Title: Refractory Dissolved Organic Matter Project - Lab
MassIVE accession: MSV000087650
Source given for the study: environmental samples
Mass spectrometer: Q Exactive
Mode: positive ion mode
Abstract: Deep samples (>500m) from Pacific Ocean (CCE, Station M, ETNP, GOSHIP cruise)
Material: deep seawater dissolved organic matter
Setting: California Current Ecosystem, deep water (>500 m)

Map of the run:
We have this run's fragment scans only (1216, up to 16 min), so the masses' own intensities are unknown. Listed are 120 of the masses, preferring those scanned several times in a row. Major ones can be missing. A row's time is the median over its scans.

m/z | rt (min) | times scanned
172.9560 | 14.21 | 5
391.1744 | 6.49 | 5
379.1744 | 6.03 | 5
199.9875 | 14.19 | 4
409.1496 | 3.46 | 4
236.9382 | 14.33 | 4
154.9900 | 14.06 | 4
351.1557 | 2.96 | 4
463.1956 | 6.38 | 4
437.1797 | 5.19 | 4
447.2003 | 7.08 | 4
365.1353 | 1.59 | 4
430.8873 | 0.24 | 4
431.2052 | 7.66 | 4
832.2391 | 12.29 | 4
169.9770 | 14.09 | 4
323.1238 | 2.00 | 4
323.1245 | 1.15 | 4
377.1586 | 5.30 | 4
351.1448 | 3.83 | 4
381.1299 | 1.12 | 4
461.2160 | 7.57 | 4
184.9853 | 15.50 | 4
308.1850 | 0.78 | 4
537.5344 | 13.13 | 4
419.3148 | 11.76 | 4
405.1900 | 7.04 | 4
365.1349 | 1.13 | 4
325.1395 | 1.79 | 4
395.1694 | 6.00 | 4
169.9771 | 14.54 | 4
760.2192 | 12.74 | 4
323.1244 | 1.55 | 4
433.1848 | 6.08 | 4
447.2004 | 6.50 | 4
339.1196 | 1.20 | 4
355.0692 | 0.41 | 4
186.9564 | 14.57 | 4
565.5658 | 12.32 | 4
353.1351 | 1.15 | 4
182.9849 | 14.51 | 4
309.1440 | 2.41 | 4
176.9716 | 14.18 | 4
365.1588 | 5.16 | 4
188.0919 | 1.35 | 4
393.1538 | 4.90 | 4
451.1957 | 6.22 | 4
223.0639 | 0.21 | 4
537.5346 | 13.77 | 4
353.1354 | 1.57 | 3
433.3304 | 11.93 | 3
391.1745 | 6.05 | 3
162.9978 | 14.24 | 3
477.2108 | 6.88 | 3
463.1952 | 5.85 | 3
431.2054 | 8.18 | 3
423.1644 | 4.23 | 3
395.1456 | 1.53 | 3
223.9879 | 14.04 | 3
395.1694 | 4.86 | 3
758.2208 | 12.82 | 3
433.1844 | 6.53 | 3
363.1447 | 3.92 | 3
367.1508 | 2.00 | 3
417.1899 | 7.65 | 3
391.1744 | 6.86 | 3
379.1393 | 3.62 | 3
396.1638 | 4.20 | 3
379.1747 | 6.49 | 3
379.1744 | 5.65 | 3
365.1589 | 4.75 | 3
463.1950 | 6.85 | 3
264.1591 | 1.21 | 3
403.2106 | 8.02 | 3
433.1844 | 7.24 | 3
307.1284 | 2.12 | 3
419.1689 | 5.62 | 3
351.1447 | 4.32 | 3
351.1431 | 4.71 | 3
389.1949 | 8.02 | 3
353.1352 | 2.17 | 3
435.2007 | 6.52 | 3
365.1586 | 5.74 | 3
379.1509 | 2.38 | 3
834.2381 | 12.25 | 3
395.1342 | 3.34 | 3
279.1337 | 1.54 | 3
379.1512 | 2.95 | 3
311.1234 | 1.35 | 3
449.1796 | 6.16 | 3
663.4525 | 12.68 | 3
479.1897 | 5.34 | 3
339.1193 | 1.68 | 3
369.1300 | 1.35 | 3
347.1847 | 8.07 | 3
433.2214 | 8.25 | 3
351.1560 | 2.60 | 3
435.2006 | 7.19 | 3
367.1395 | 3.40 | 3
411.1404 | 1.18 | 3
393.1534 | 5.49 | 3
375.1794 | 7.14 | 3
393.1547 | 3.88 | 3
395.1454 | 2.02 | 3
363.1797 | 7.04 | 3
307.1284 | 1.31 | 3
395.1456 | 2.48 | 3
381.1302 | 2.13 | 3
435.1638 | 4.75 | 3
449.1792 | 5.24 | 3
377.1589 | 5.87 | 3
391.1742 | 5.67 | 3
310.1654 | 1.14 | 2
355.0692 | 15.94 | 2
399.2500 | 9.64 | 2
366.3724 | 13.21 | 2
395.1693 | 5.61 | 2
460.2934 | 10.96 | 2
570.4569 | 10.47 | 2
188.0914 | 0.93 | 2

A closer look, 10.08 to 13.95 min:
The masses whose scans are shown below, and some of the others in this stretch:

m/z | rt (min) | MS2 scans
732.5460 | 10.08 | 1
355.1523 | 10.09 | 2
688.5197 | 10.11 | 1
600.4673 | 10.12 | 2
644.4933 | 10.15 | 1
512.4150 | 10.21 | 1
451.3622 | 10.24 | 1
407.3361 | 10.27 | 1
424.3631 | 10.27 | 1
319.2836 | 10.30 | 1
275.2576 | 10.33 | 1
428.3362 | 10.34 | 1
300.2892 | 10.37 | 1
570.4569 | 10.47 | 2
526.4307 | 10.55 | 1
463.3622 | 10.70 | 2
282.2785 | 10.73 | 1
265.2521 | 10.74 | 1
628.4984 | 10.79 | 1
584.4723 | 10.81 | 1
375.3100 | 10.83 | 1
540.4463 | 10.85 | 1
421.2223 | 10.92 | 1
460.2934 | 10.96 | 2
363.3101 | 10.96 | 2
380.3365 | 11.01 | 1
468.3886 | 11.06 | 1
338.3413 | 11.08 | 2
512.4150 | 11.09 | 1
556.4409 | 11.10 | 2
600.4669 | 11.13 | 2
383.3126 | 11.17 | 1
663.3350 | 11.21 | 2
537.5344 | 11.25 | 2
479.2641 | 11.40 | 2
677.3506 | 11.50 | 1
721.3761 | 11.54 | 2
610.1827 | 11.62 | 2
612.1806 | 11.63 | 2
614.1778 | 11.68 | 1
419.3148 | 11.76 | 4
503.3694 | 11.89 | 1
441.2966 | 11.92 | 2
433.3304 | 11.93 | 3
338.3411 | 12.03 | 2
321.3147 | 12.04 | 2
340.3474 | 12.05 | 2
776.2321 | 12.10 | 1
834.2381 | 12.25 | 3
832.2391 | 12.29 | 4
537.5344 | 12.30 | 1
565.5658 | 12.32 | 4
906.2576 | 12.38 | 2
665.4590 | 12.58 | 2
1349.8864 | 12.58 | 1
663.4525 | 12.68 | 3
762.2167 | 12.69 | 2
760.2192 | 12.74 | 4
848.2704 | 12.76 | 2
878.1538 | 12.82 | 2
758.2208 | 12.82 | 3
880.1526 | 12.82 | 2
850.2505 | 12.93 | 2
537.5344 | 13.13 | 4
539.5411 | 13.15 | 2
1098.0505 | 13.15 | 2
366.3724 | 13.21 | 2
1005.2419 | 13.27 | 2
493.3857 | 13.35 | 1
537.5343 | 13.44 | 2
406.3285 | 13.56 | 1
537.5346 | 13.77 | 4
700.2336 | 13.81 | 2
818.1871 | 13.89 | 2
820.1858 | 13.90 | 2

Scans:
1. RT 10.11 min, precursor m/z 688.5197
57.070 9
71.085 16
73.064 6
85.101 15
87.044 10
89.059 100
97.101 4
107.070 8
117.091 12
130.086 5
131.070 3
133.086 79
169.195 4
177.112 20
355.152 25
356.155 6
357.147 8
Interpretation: [M+NH4]+ of C34H70O12; a weak lead is CCCCCCCCCCCCOCCOCCOCCOCCOCCOCCOCCOCCOCCOCCOCCO or something close to it.
Annotated peaks: m/z 177.112 C8H17O4+ | m/z 133.086 C6H13O3+ | m/z 117.091 C6H13O2+ | m/z 107.070 C4H11O3+ | m/z 89.059 C4H9O2+ | m/z 87.044 C4H7O2+ | m/z 85.101 C6H13+ | m/z 73.064 C4H9O+ | m/z 71.085 C5H11+ | m/z 57.070 C4H9+

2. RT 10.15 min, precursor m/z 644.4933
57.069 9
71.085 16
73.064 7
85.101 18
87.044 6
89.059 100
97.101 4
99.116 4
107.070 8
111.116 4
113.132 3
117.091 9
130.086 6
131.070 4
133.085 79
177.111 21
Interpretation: C32H70NO11+; most likely C32H66O11 as [M+NH4]+. No structure assigned.
Annotated peaks: m/z 177.111 C8H17O4+ | m/z 133.085 C6H13O3+ | m/z 131.070 C6H11O3+ | m/z 117.091 C6H13O2+ | m/z 107.070 C4H11O3+ | m/z 89.059 C4H9O2+ | m/z 87.044 C4H7O2+ | m/z 85.101 C6H13+ | m/z 73.064 C4H9O+ | m/z 71.085 C5H11+ | m/z 57.069 C4H9+
Chance of each structure for C32H66O11 [M+NH4]+: CCCCCCCCCCCCOCCOCCOCCOCCOCCOCCOCCOCCOCCOCCO, p=53% | not listed, p=47%

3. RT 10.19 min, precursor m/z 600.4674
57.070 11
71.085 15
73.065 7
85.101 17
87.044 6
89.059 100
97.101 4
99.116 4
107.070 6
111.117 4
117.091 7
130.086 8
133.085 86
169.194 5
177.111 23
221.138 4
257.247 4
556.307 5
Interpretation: Ion formula C30H66NO10+; adduct and structure open. Likely class: Organooxygen compounds.
Annotated peaks: m/z 177.111 C8H17O4+ | m/z 169.194 C12H25+ | m/z 133.085 C6H13O3+ | m/z 117.091 C6H13O2+ | m/z 111.117 C8H15+ | m/z 107.070 C4H11O3+ | m/z 99.116 C7H15+ | m/z 97.101 C7H13+ | m/z 89.059 C4H9O2+ | m/z 87.044 C4H7O2+ | m/z 85.101 C6H13+ | m/z 73.065 C4H9O+ | m/z 71.085 C5H11+ | m/z 57.070 C4H9+

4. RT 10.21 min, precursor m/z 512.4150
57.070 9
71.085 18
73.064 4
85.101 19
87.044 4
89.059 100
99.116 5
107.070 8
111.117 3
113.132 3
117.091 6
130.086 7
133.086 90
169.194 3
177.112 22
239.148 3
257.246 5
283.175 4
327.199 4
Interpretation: Ion formula C26H58NO8+; adduct and structure open. Likely class: Organooxygen compounds.
Annotated peaks: m/z 257.246 C16H33O2+ | m/z 177.112 C8H17O4+ | m/z 133.086 C6H13O3+ | m/z 117.091 C6H13O2+ | m/z 107.070 C4H11O3+ | m/z 99.116 C7H15+ | m/z 89.059 C4H9O2+ | m/z 87.044 C4H7O2+ | m/z 85.101 C6H13+ | m/z 71.085 C5H11+ | m/z 57.070 C4H9+

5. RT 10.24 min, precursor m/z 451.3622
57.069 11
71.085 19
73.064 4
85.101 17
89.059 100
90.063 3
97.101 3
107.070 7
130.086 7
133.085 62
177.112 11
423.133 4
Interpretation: [M+H]+ of C24H50O7; a weak lead is Hexaethylene glycol monododecyl ether, CCCCCCCCCCCCOCCOCCOCCOCCOCCOCCO or something close to it. Likely class: Organooxygen compounds.
Annotated peaks: m/z 107.070 C4H11O3+ | m/z 85.101 C6H13+ | m/z 71.085 C5H11+ | m/z 57.069 C4H9+

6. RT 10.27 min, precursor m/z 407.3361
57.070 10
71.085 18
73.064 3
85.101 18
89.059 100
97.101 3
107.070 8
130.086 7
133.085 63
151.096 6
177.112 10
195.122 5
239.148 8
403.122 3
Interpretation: [M+H]+ of Laureth-5 (C22H46O6); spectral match. CCCCCCCCCCCCOCCOCCOCCOCCOCCO Chain isomers are possible.
Annotated peaks: m/z 239.148 C10H23O6+ | m/z 195.122 C8H19O5+ | m/z 151.096 C6H15O4+ | m/z 97.101 C7H13+ | m/z 85.101 C6H13+ | m/z 73.064 C4H9O+ | m/z 71.085 C5H11+ | m/z 57.070 C4H9+

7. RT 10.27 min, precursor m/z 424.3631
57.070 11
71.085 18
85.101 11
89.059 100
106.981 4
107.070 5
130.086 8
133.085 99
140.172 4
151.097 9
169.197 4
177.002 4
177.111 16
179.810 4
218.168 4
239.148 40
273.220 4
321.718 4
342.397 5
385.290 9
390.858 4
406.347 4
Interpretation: Comes out with scan 6, and together they fit one molecule, C22H46O6, as [M+H]+ there and [M+NH4]+ here. [M+NH4]+ of C22H46O6; probably Laureth-5, CCCCCCCCCCCCOCCOCCOCCOCCOCCO or a near isomer.
Annotated peaks: m/z 239.148 C10H23O6+ | m/z 151.097 C6H15O4+ | m/z 107.070 C4H11O3+ | m/z 85.101 C6H13+ | m/z 71.085 C5H11+ | m/z 57.070 C4H9+
Chance of each structure for C22H46O6 [M+NH4]+: Laureth-5, CCCCCCCCCCCCOCCOCCOCCOCCOCCO, p=23% | CCCCCCCCCCC(C)OCCOCCOCCOCCOCCO, p=17% | CCCCCCCCCC(CC)OCCOCCOCCOCCOCCO, p=9% | CCCCCCCC(CCCC)OCCOCCOCCOCCOCCO, p=4% | not listed, p=47%

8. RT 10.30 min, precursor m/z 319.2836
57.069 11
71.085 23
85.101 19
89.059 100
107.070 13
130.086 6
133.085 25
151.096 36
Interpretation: Triethylene Glycol Monododecyl Ether, C18H38O4, [M+H]+, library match (level 2). SMILES C(CCCC)CCCCCCCOCCOCCOCCO Chain, branch and double-bond positions are not determined.
Annotated peaks: m/z 151.096 C6H15O4+ | m/z 107.070 C4H11O3+ | m/z 85.101 C6H13+ | m/z 71.085 C5H11+ | m/z 57.069 C4H9+

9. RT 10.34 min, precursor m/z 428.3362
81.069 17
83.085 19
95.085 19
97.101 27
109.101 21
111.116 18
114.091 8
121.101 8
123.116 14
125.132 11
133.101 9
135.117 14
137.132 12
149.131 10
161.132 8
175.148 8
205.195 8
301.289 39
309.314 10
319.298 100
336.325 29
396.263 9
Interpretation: Ion formula C24H46NO5+; adduct and structure open.
Annotated peaks: m/z 336.325 C22H42NO+ loss of C2H4O4 | m/z 319.298 C22H39O+ | m/z 309.314 C21H41O+ | m/z 301.289 C22H37+ | m/z 205.195 C15H25+ | m/z 175.148 C13H19+ | m/z 161.132 C12H17+ | m/z 149.131 C11H17+ | m/z 137.132 C10H17+ | m/z 135.117 C10H15+ | m/z 133.101 C10H13+ | m/z 125.132 C9H17+ | m/z 123.116 C9H15+ | m/z 121.101 C9H13+ | m/z 114.091 C6H12NO+ | m/z 111.116 C8H15+ | m/z 109.101 C8H13+ | m/z 97.101 C7H13+ | m/z 95.085 C7H11+ | m/z 83.085 C6H11+ | m/z 81.069 C6H9+

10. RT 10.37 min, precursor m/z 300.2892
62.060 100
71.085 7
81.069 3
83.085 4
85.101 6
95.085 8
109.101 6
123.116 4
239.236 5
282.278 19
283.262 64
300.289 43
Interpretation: Putatively Palmitoylethanolamide (C18H37NO2, [M+H]+): CCCCCCCCCCCCCCCC(=O)NCCO In shorthand, NAE 16:0. Branching and double-bond position are not determined by this spectrum.
Annotated peaks: m/z 300.289 precursor | m/z 283.262 C18H35O2+ loss of NH3 | m/z 282.278 C18H36NO+ loss of H2O | m/z 123.116 C9H15+ | m/z 109.101 C8H13+ | m/z 95.085 C7H11+ | m/z 85.101 C6H13+ | m/z 83.085 C6H11+ | m/z 81.069 C6H9+ | m/z 71.085 C5H11+ | m/z 62.060 C2H8NO+

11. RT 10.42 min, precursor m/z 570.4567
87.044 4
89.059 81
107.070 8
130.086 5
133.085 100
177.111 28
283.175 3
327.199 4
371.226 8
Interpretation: C29H64NO9+; most likely C29H60O9 as [M+NH4]+. No structure assigned.
Annotated peaks: m/z 371.226 C16H35O9+ | m/z 177.111 C8H17O4+ | m/z 133.085 C6H13O3+ | m/z 107.070 C4H11O3+ | m/z 89.059 C4H9O2+
Chance of each structure for C29H60O9 [M+NH4]+: CCCCCCCCCCCC(C)OCCOCCOCCOCCOCCOCCOCCOCCO, p=26% | CCCCCCCCCCCCCOCCOCCOCCOCCOCCOCCOCCOCCO, p=14% | CCCCCCCCCCC(CC)OCCOCCOCCOCCOCCOCCOCCOCCO (in silico), p=4% | CCCCCCC(CCCCCC)OCCOCCOCCOCCOCCOCCOCCOCCO (in silico), p=3% | not listed, p=53%

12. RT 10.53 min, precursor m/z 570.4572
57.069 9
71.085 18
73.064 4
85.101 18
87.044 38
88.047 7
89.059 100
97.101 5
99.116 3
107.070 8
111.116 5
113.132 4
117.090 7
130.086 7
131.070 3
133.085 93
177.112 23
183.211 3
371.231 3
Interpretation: Ion formula C29H64NO9+; adduct and structure open. Likely class: Organooxygen compounds.
Annotated peaks: m/z 177.112 C8H17O4+ | m/z 133.085 C6H13O3+ | m/z 117.090 C6H13O2+ | m/z 111.116 C8H15+ | m/z 107.070 C4H11O3+ | m/z 97.101 C7H13+ | m/z 89.059 C4H9O2+ | m/z 87.044 C4H7O2+ | m/z 85.101 C6H13+ | m/z 73.064 C4H9O+ | m/z 71.085 C5H11+ | m/z 57.069 C4H9+

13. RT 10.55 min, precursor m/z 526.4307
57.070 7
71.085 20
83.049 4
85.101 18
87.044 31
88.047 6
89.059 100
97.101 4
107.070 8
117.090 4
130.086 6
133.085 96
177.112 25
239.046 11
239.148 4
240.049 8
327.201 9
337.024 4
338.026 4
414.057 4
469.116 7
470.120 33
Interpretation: C27H60NO8+; most likely C27H56O8 as [M+NH4]+. No structure assigned.
Annotated peaks: m/z 327.201 C14H31O8+ | m/z 239.148 C10H23O6+ | m/z 117.090 C6H13O2+ | m/z 107.070 C4H11O3+ | m/z 87.044 C4H7O2+ | m/z 85.101 C6H13+ | m/z 83.049 C5H7O+ | m/z 71.085 C5H11+ | m/z 57.070 C4H9+
Chance of each structure for C27H56O8 [M+NH4]+: CCCCCCCCCCCCCOCCOCCOCCOCCOCCOCCOCCO, p=19% | CCCCCCCCCCCC(C)OCCOCCOCCOCCOCCOCCOCCO (in silico), p=10% | not listed, p=71%

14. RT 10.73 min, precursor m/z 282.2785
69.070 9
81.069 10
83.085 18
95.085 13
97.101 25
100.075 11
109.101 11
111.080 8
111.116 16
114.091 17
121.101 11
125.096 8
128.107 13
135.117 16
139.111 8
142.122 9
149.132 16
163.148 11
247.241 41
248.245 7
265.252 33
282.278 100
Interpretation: Tentatively the lipid FA 18:1 amide (C18H35NO, [M+H]+).
Annotated peaks: m/z 282.278 precursor | m/z 265.252 C18H33O+ loss of NH3 | m/z 247.241 C18H31+ loss of H2O + NH3 | m/z 149.132 C11H17+ | m/z 142.122 C8H16NO+ | m/z 139.111 C9H15O+ | m/z 135.117 C10H15+ | m/z 128.107 C7H14NO+ | m/z 125.096 C8H13O+ | m/z 121.101 C9H13+ | m/z 114.091 C6H12NO+ | m/z 111.116 C8H15+ | m/z 111.080 C7H11O+ | m/z 109.101 C8H13+ | m/z 100.075 C5H10NO+ | m/z 97.101 C7H13+ | m/z 95.085 C7H11+ | m/z 83.085 C6H11+ | m/z 81.069 C6H9+ | m/z 69.070 C5H9+

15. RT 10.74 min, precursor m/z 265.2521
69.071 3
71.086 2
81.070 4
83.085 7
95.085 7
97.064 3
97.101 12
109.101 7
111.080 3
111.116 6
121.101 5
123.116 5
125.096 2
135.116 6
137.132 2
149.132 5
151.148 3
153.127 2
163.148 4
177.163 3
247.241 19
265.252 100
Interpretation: Comes out with scan 14, and together they fit one molecule, C18H35NO, as [M+H]+ there and [M+H-NH3]+ here. The ion is then C18H33O+.
Annotated peaks: m/z 265.252 precursor | m/z 247.241 C18H31+ loss of H2O | m/z 177.163 C13H21+ loss of C5H12O | m/z 163.148 C12H19+ | m/z 153.127 C10H17O+ | m/z 151.148 C11H19+ | m/z 149.132 C11H17+ | m/z 137.132 C10H17+ | m/z 135.116 C10H15+ | m/z 125.096 C8H13O+ | m/z 123.116 C9H15+ | m/z 121.101 C9H13+ | m/z 111.116 C8H15+ | m/z 111.080 C7H11O+ | m/z 109.101 C8H13+ | m/z 97.101 C7H13+ | m/z 97.064 C6H9O+ | m/z 95.085 C7H11+ | m/z 83.085 C6H11+ | m/z 81.070 C6H9+ | m/z 71.086 C5H11+ | m/z 69.071 C5H9+

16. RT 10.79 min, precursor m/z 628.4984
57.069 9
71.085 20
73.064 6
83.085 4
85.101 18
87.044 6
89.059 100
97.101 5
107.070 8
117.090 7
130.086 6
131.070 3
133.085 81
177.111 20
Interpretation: Ion formula C32H70NO10+; adduct and structure open.
Annotated peaks: m/z 177.111 C8H17O4+ | m/z 133.085 C6H13O3+ | m/z 117.090 C6H13O2+ | m/z 107.070 C4H11O3+ | m/z 97.101 C7H13+ | m/z 89.059 C4H9O2+ | m/z 87.044 C4H7O2+ | m/z 85.101 C6H13+ | m/z 73.064 C4H9O+ | m/z 71.085 C5H11+ | m/z 57.069 C4H9+

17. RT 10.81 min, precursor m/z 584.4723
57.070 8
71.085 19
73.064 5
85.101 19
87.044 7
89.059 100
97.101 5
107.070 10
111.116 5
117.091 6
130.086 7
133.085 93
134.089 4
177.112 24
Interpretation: Ion formula C30H66NO9+; adduct and structure open. Likely class: Organooxygen compounds.
Annotated peaks: m/z 177.112 C8H17O4+ | m/z 133.085 C6H13O3+ | m/z 117.091 C6H13O2+ | m/z 111.116 C8H15+ | m/z 107.070 C4H11O3+ | m/z 97.101 C7H13+ | m/z 89.059 C4H9O2+ | m/z 87.044 C4H7O2+ | m/z 85.101 C6H13+ | m/z 73.064 C4H9O+ | m/z 71.085 C5H11+ | m/z 57.070 C4H9+

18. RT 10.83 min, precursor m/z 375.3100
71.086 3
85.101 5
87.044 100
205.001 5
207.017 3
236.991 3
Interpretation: C21H43O5+; most likely C21H42O5 as [M+H]+. No structure assigned.
Annotated peaks: m/z 87.044 C4H7O2+ | m/z 85.101 C6H13+
Chance of each structure for C21H42O5 [M+H]+: 2-[2-(2-tridecoxyethoxy)ethoxy]ethyl acetate, CCCCCCCCCCCCCOCCOCCOCCOC(C)=O, p=28% | nonyl 4-[2-(2-butoxyethoxy)ethoxy]butanoate, CCCCCCCCCOC(=O)CCCOCCOCCOCCCC, p=3% | not listed, p=69%

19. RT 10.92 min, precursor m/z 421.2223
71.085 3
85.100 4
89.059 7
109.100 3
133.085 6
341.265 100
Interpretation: C18H38NaO7S+; most likely C18H38O7S as [M+Na]+. No structure assigned.
Annotated peaks: m/z 341.265 C18H38NaO4+ loss of SO3 | m/z 133.085 C6H13O3+ | m/z 89.059 C4H9O2+
Chance of each structure for C18H38O7S [M+Na]+: 2-[2-(2-dodecoxyethoxy)ethoxy]ethyl hydrogen sulfate, CCCCCCCCCCCCOCCOCCOCCOS(=O)(=O)O, p=28% | not listed, p=72%

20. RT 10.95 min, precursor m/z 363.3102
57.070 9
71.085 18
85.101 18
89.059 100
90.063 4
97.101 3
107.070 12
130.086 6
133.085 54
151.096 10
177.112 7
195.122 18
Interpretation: 3,6,9,12-Tetraoxatetracosan-1-ol, CCCCCCCCCCCCOCCOCCOCCOCCO or a close isomer (C20H42O5, [M+H]+).
Annotated peaks: m/z 195.122 C8H19O5+ | m/z 151.096 C6H15O4+ | m/z 107.070 C4H11O3+ | m/z 85.101 C6H13+ | m/z 71.085 C5H11+ | m/z 57.070 C4H9+
Chance of each structure for C20H42O5 [M+H]+: 3,6,9,12-Tetraoxatetracosan-1-ol, CCCCCCCCCCCCOCCOCCOCCOCCO, p=43% | not listed, p=57%

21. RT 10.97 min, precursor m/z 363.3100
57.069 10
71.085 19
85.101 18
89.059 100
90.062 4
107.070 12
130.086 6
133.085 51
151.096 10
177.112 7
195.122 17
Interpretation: Formula C20H42O5, ion [M+H]+. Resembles 3,6,9,12-Tetraoxatetracosan-1-ol (CCCCCCCCCCCCOCCOCCOCCOCCO) but not peak for peak; possibly an isomer. The spectrum does not place double bonds or branches.
Annotated peaks: m/z 195.122 C8H19O5+ | m/z 151.096 C6H15O4+ | m/z 107.070 C4H11O3+ | m/z 85.101 C6H13+ | m/z 71.085 C5H11+ | m/z 57.069 C4H9+

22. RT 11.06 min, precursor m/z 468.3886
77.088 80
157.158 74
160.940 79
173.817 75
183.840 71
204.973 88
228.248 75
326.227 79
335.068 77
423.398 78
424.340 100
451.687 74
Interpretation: Ion formula C24H54NO7+; adduct and structure open. This scan alone may not settle the call.

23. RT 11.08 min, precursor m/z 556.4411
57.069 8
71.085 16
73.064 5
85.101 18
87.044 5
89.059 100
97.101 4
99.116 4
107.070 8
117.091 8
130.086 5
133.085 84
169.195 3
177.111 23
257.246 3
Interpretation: Ion formula C28H62NO9+; adduct and structure open. Likely class: Organooxygen compounds.
Annotated peaks: m/z 177.111 C8H17O4+ | m/z 133.085 C6H13O3+ | m/z 117.091 C6H13O2+ | m/z 107.070 C4H11O3+ | m/z 97.101 C7H13+ | m/z 89.059 C4H9O2+ | m/z 87.044 C4H7O2+ | m/z 85.101 C6H13+ | m/z 73.064 C4H9O+ | m/z 71.085 C5H11+ | m/z 57.069 C4H9+

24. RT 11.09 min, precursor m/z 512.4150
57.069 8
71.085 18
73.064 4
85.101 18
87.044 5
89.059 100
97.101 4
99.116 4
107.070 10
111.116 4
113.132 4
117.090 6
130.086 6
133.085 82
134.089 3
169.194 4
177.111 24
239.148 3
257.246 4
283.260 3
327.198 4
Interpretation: Ion formula C26H58NO8+; adduct and structure open.
Annotated peaks: m/z 257.246 C16H33O2+ | m/z 177.111 C8H17O4+ | m/z 169.194 C12H25+ | m/z 133.085 C6H13O3+ | m/z 117.090 C6H13O2+ | m/z 111.116 C8H15+ | m/z 107.070 C4H11O3+ | m/z 99.116 C7H15+ | m/z 89.059 C4H9O2+ | m/z 87.044 C4H7O2+ | m/z 85.101 C6H13+ | m/z 71.085 C5H11+ | m/z 57.069 C4H9+

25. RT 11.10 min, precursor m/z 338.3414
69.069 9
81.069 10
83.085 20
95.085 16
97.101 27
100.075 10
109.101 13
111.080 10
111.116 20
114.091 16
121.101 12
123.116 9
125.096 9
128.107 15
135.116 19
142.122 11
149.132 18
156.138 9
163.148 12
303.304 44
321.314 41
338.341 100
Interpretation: C22H44NO+; most likely C22H43NO as [M+H]+. No structure assigned.
Annotated peaks: m/z 338.341 precursor | m/z 321.314 C22H41O+ loss of NH3 | m/z 303.304 C22H39+ loss of H2O + NH3 | m/z 163.148 C12H19+ | m/z 156.138 C9H18NO+ | m/z 149.132 C11H17+ | m/z 142.122 C8H16NO+ | m/z 135.116 C10H15+ | m/z 128.107 C7H14NO+ | m/z 125.096 C8H13O+ | m/z 123.116 C9H15+ | m/z 121.101 C9H13+ | m/z 114.091 C6H12NO+ | m/z 111.116 C8H15+ | m/z 111.080 C7H11O+ | m/z 109.101 C8H13+ | m/z 100.075 C5H10NO+ | m/z 97.101 C7H13+ | m/z 95.085 C7H11+ | m/z 83.085 C6H11+ | m/z 81.069 C6H9+ | m/z 69.069 C5H9+

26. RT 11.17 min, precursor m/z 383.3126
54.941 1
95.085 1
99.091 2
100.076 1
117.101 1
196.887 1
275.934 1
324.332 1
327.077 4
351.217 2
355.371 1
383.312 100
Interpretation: Ion formula probably C21H44NaO4+. Possibly formed in the source.

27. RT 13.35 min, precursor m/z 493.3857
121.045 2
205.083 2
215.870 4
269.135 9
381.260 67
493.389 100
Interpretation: Candidate ion formulas, none certain: C34H53S+ 0.10. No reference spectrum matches.

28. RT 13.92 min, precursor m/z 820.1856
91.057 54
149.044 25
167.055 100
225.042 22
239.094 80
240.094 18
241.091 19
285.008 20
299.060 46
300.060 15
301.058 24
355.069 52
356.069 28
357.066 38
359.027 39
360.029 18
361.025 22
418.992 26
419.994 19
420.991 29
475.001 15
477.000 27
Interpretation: By mass alone: 149.044 C5H9O5+. No confident formula. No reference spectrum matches.

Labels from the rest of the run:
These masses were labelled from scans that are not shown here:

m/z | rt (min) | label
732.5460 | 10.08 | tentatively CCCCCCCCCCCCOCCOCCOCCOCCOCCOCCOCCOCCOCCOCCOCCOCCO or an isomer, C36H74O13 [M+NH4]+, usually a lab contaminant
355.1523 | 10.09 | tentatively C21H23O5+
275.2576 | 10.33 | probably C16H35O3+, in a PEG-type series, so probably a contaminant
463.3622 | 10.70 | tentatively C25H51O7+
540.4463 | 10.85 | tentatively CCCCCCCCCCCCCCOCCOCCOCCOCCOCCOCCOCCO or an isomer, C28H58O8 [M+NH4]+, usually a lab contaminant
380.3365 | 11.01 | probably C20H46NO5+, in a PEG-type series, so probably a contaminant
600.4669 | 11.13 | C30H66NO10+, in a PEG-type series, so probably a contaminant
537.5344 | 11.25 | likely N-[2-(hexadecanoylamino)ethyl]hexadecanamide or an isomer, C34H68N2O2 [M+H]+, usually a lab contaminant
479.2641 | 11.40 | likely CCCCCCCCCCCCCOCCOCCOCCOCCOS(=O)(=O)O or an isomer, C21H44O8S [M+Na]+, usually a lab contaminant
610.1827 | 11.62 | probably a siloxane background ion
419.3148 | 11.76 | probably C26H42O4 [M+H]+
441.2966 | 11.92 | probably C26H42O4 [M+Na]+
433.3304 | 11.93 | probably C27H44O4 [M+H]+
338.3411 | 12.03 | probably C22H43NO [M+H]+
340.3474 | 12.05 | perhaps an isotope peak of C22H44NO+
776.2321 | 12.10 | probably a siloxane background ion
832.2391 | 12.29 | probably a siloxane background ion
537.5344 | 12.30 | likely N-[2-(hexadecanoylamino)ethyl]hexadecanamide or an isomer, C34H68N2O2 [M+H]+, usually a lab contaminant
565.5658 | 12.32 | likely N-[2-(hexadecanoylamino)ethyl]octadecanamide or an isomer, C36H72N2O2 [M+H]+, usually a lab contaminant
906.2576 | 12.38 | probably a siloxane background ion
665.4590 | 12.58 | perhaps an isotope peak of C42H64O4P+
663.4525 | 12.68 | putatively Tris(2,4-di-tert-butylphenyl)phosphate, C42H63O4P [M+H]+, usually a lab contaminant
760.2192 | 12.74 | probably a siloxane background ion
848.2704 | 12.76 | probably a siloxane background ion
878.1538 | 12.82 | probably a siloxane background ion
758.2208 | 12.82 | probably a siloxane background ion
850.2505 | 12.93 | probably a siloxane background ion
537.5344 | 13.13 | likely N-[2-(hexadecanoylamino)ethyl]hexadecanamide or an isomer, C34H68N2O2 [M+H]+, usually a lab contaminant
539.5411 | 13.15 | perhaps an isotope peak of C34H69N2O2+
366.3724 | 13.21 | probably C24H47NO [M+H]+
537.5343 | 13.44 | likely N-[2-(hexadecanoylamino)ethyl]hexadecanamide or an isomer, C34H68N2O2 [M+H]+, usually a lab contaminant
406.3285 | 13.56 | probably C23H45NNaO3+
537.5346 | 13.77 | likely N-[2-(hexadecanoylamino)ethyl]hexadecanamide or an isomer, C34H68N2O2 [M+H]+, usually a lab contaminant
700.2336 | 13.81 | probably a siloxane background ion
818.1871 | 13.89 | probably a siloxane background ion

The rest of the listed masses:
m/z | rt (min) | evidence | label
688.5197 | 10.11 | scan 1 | tentatively CCCCCCCCCCCCOCCOCCOCCOCCOCCOCCOCCOCCOCCOCCOCCO or an isomer, C34H70O12 [M+NH4]+, usually a lab contaminant
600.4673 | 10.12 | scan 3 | C30H66NO10+, in a PEG-type series, so probably a contaminant
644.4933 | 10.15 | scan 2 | probably C32H66O11 [M+NH4]+, in a PEG-type series, so probably a contaminant
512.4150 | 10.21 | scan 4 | C26H58NO8+, in a PEG-type series, so probably a contaminant
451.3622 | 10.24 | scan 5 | tentatively Hexaethylene glycol monododecyl ether or an isomer, C24H50O7 [M+H]+, usually a lab contaminant
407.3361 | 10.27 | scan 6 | putatively Laureth-5 or an isomer, C22H46O6 [M+H]+, usually a lab contaminant
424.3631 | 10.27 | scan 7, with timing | probably [M+NH4]+ of the molecule that gives 407.3361 (putatively Laureth-5 or an isomer), usually a lab contaminant
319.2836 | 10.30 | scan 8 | putatively Triethylene Glycol Monododecyl Ether or an isomer, C18H38O4 [M+H]+, usually a lab contaminant
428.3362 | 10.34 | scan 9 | C24H46NO5+
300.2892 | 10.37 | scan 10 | putatively Palmitoylethanolamide or an isomer, C18H37NO2 [M+H]+
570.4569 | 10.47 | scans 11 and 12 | probably C29H60O9 [M+NH4]+
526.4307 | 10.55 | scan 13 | probably C27H56O8 [M+NH4]+
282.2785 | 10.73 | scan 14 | tentatively FA 18:1 amide, C18H35NO [M+H]+, usually a lab contaminant
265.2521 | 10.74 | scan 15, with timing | probably [M+H-NH3]+ of the molecule that gives 282.2785 (tentatively FA 18:1 amide), usually a lab contaminant
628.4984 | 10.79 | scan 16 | C32H70NO10+
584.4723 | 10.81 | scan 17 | C30H66NO9+
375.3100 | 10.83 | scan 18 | probably C21H42O5 [M+H]+
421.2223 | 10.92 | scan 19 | probably C18H38O7S [M+Na]+
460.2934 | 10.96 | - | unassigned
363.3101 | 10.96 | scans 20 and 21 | 3,6,9,12-Tetraoxatetracosan-1-ol or an isomer, C20H42O5 [M+H]+, usually a lab contaminant
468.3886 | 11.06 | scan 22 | probably C24H54NO7+, in a PEG-type series, so probably a contaminant
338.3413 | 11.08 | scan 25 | probably C22H43NO [M+H]+
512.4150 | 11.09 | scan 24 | C26H58NO8+, in a PEG-type series, so probably a contaminant
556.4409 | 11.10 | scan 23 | C28H62NO9+, in a PEG-type series, so probably a contaminant
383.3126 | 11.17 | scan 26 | tentatively C21H44NaO4+
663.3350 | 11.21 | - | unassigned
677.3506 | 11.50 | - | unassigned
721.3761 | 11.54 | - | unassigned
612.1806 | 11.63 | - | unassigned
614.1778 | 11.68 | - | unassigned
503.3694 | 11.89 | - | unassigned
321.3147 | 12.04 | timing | probably [M+H-NH3]+ of the molecule that gives 338.3411 (C22H43NO)
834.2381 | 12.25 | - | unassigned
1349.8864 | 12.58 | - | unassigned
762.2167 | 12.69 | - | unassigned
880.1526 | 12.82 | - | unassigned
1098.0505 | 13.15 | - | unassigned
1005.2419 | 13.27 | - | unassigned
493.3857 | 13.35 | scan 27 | unassigned
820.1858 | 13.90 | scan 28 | unassigned

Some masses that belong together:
- At 10.27 min, 2 masses probably come from one molecule, putatively Laureth-5 or an isomer (C22H46O6), usually a lab contaminant: 407.3361 [M+H]+ and 424.3631 [M+NH4]+.
- At 10.73 min, 2 masses probably come from one molecule, tentatively FA 18:1 amide (C18H35NO), usually a lab contaminant: 282.2785 [M+H]+ and 265.2521 [M+H-NH3]+.
- At 12.03 min, 2 masses probably come from one molecule, C22H43NO: 338.3411 [M+H]+ and 321.3147 [M+H-NH3]+.